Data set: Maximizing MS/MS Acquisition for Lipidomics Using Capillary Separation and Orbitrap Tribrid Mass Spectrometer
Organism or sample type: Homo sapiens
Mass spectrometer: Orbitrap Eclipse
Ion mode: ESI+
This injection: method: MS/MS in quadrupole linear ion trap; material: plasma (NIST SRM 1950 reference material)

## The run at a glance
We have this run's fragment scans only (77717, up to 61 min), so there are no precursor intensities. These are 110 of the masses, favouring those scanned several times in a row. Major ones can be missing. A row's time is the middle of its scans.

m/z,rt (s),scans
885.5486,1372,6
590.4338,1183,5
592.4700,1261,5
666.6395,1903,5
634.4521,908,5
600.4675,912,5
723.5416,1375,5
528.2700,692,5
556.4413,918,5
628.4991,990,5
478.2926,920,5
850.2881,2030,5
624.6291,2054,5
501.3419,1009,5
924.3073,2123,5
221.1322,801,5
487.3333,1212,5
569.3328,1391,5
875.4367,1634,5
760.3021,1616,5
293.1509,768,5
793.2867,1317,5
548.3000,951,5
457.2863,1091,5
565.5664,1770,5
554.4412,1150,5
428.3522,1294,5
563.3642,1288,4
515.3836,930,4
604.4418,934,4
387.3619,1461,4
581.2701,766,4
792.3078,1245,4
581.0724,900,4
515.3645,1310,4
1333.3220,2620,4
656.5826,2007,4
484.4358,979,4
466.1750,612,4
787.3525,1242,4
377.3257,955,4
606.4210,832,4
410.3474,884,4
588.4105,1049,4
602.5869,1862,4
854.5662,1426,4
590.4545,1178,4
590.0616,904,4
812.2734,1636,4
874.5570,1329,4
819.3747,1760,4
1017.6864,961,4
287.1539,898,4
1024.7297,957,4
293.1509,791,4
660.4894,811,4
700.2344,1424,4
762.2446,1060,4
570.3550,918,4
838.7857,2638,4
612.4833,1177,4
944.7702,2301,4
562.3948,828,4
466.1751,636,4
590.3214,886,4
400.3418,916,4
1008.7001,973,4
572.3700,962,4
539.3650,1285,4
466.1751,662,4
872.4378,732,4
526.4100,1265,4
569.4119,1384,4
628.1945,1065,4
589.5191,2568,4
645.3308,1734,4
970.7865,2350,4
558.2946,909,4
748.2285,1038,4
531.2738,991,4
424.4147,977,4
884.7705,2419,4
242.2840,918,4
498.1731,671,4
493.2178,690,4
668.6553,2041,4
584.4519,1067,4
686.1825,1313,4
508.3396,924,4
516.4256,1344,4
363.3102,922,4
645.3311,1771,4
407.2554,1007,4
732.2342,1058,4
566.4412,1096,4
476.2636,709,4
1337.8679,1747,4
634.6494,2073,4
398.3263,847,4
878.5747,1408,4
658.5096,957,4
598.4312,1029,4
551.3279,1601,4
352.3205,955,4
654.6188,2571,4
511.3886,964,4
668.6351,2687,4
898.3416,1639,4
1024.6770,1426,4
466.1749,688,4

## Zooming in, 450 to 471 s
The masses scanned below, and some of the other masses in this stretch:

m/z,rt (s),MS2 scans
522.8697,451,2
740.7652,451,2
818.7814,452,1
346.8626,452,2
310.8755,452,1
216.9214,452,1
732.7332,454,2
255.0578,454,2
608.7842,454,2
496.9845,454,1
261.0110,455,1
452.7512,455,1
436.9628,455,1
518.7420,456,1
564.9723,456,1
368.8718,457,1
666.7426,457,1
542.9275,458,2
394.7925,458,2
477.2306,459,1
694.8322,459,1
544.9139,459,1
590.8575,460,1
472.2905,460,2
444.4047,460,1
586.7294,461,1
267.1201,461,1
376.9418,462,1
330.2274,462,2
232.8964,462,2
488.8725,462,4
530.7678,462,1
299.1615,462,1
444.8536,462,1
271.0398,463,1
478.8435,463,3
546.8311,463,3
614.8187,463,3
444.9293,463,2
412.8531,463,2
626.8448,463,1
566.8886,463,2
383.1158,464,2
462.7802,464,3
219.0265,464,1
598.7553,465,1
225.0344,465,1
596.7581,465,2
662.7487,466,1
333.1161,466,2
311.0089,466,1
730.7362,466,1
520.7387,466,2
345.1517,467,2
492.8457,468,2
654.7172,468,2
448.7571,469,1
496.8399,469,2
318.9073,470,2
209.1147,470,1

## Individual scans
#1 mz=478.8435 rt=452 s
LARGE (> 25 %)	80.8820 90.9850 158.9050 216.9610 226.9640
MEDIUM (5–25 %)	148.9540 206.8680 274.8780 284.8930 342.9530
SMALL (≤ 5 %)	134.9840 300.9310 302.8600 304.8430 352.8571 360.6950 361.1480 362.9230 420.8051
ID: Likely inorganic or metal-containing ion. Estimated probability 0.65.

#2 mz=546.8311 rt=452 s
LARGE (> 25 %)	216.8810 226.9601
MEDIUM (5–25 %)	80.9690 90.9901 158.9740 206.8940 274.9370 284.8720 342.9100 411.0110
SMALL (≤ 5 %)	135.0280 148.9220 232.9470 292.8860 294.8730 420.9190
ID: Likely inorganic or metal-containing ion. Estimated probability 0.65.

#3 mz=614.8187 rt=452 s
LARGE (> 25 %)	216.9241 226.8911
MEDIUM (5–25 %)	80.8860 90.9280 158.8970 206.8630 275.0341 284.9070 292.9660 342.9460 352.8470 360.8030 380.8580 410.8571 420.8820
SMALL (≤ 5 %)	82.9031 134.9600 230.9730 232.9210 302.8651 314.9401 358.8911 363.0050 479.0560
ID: Likely inorganic or metal-containing ion. Estimated probability 0.65.

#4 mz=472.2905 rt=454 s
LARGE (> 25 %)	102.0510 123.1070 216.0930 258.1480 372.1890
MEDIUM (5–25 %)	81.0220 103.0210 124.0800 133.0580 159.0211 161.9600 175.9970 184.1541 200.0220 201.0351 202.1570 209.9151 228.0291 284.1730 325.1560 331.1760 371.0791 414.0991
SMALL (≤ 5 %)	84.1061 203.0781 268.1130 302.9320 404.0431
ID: Best ion formula, uncertain: C24H42NO8+. Estimated probability 0.59.
Annotated peaks: 216.0930 C17H12+•; 258.1480 C16H20NO2+

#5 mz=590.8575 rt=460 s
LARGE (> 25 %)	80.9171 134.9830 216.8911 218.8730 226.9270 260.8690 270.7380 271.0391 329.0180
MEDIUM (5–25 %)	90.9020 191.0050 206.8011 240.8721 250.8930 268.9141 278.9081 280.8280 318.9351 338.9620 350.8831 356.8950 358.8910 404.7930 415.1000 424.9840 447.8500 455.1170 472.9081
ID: Likely inorganic or metal-containing ion. Estimated probability 0.65.

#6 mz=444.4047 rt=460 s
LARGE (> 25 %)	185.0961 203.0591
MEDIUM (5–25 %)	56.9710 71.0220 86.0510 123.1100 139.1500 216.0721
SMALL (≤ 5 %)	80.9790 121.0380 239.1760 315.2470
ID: Composition C26H54NO4+; not identified further. A better scan would help confirm this.

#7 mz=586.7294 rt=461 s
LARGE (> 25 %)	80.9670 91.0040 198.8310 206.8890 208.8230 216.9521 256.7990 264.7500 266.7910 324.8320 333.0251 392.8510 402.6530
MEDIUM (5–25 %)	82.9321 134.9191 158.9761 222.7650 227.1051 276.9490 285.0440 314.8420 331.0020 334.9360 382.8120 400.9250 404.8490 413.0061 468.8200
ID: Likely inorganic or metal-containing ion. Estimated probability 0.65.

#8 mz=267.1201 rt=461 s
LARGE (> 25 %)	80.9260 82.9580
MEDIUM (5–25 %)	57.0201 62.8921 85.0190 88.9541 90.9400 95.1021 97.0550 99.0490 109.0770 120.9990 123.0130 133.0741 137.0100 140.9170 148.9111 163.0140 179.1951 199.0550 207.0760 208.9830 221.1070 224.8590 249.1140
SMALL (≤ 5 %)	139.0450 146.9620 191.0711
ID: Best ion formula, uncertain: C12H20NaO5+. The call may need more than this one scan. Some main peaks are unassigned, so the spectrum may be mixed.

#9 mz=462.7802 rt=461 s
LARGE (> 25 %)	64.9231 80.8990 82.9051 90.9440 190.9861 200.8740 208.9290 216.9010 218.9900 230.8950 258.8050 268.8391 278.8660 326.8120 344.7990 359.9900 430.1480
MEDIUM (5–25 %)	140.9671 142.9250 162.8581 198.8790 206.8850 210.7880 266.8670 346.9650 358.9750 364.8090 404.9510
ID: Likely inorganic or metal-containing ion. Estimated probability 0.65.

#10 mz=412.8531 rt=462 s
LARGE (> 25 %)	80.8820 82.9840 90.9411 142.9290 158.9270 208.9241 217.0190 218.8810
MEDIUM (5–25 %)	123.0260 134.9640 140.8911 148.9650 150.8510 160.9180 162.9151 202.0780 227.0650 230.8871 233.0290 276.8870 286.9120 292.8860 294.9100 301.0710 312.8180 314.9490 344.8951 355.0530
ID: Likely inorganic or metal-containing ion. Estimated probability 0.65.

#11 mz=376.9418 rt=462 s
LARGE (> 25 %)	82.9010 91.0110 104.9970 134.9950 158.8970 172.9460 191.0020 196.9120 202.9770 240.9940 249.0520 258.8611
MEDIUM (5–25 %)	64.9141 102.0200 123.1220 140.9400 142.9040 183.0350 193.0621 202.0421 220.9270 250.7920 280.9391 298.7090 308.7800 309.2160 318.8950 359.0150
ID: Likely inorganic or metal-containing ion. A better scan would help confirm this. Estimated probability 0.77.

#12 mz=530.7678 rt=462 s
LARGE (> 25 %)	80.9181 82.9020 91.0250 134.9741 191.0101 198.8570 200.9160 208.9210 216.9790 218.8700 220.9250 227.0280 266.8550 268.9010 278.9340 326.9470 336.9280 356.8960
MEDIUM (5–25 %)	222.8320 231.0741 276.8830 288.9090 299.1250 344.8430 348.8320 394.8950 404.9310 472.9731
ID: Likely inorganic or metal-containing ion. Estimated probability 0.65.

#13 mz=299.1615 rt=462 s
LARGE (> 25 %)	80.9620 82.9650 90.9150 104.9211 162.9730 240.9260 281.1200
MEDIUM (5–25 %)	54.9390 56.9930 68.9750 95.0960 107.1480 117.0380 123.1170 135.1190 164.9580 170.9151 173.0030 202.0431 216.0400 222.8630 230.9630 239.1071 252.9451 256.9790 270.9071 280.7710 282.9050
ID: No formula scored well. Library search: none.

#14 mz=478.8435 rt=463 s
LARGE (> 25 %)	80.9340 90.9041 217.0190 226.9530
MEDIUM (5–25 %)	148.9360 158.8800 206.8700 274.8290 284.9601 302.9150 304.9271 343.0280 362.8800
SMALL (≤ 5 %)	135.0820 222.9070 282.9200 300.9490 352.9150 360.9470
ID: Likely inorganic or metal-containing ion. Estimated probability 0.65.

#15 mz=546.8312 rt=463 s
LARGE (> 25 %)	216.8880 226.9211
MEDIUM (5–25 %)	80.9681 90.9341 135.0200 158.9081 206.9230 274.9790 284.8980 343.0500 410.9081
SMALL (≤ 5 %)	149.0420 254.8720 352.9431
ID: Likely inorganic or metal-containing ion. Estimated probability 0.65.

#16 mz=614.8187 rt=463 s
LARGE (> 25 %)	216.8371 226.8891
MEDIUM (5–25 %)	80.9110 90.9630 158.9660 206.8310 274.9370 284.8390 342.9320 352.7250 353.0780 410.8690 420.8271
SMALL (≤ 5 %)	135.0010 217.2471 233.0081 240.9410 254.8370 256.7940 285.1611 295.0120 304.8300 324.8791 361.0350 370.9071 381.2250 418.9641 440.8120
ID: Likely inorganic or metal-containing ion. Estimated probability 0.65.

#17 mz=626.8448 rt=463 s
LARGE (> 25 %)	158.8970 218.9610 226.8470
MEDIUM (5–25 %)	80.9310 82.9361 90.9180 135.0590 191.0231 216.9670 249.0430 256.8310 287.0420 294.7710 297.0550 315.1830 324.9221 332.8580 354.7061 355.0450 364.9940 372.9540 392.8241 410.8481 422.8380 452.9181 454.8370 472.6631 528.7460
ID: Likely inorganic or metal-containing ion. Estimated probability 0.65.

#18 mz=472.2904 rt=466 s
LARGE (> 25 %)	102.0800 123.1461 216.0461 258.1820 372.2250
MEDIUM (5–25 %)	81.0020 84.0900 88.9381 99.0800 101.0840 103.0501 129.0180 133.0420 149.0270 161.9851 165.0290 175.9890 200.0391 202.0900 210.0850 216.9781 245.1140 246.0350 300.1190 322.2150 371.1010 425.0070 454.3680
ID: No formula scored well. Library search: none.

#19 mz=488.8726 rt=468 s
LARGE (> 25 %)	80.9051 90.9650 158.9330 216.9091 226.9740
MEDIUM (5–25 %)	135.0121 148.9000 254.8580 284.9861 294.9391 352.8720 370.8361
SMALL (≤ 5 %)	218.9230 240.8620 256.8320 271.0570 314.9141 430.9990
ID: Likely inorganic or metal-containing ion. Estimated probability 0.65.

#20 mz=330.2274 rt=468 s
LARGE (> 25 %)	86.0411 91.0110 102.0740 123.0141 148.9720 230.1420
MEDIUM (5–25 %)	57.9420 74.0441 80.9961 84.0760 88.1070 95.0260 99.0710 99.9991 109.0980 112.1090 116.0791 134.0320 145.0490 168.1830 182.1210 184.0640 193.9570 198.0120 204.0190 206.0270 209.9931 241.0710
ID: Best ion formula, uncertain: C17H32NO5+. Some main peaks are unassigned, so the spectrum may be mixed.

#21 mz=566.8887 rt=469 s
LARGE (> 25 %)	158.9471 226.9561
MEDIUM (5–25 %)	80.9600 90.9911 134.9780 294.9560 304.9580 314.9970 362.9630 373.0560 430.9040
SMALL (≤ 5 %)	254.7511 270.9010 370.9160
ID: Likely salt cluster ion. Estimated probability 0.65.

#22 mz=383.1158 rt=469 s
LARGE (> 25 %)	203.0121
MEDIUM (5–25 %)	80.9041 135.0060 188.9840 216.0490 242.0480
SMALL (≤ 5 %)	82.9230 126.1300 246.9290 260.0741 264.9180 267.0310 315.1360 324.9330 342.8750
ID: Best ion formula, uncertain: C21H20ClN2O3+. Estimated probability 0.54.
Annotated peaks: 242.0480 C15H11ClO+•; 267.0310 C15H8ClN2O+

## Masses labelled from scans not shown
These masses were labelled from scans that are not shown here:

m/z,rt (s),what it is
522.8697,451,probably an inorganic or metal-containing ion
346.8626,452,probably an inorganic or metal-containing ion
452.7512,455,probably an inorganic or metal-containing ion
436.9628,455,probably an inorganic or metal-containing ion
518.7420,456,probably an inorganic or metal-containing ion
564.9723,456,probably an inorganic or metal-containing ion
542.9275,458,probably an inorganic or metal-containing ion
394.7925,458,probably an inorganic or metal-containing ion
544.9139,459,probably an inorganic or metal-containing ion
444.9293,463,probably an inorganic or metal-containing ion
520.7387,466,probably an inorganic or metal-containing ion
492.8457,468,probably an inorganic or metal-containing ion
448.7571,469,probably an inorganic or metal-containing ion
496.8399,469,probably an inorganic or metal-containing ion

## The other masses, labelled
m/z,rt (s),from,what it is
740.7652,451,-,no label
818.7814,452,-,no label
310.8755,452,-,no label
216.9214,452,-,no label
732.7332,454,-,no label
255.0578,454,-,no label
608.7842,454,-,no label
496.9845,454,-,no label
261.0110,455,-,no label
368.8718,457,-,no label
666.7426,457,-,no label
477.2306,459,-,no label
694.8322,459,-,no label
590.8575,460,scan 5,probably an inorganic or metal-containing ion
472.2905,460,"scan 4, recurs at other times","tentatively C24H42NO8+ (perhaps background, or a peak's tail)"
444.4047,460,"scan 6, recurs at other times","probably C26H54NO4+ (perhaps background, or a peak's tail)"
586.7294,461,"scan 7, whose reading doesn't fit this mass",no label
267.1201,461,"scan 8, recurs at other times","tentatively C12H20NaO5+ (the spectrum may be mixed) (perhaps background, or a peak's tail)"
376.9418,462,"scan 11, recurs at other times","probably an inorganic or metal-containing ion (perhaps background, or a peak's tail)"
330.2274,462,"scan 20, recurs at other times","tentatively C17H32NO5+ (the spectrum may be mixed) (perhaps background, or a peak's tail)"
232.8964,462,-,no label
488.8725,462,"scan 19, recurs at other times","probably an inorganic or metal-containing ion (perhaps background, or a peak's tail)"
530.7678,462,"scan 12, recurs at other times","probably an inorganic or metal-containing ion (perhaps background, or a peak's tail)"
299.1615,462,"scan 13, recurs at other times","no label (perhaps background, or a peak's tail)"
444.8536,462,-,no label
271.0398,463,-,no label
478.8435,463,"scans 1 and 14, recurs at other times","probably an inorganic or metal-containing ion (perhaps background, or a peak's tail)"
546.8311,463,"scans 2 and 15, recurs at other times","probably an inorganic or metal-containing ion (perhaps background, or a peak's tail)"
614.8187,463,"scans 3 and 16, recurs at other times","probably an inorganic or metal-containing ion (perhaps background, or a peak's tail)"
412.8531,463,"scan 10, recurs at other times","probably an inorganic or metal-containing ion (perhaps background, or a peak's tail)"
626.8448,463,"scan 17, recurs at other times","probably an inorganic or metal-containing ion (perhaps background, or a peak's tail)"
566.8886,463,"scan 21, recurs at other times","probably a salt cluster ion (perhaps background, or a peak's tail)"
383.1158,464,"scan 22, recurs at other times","tentatively C21H20ClN2O3+ (perhaps background, or a peak's tail)"
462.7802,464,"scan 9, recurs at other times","probably an inorganic or metal-containing ion (perhaps background, or a peak's tail)"
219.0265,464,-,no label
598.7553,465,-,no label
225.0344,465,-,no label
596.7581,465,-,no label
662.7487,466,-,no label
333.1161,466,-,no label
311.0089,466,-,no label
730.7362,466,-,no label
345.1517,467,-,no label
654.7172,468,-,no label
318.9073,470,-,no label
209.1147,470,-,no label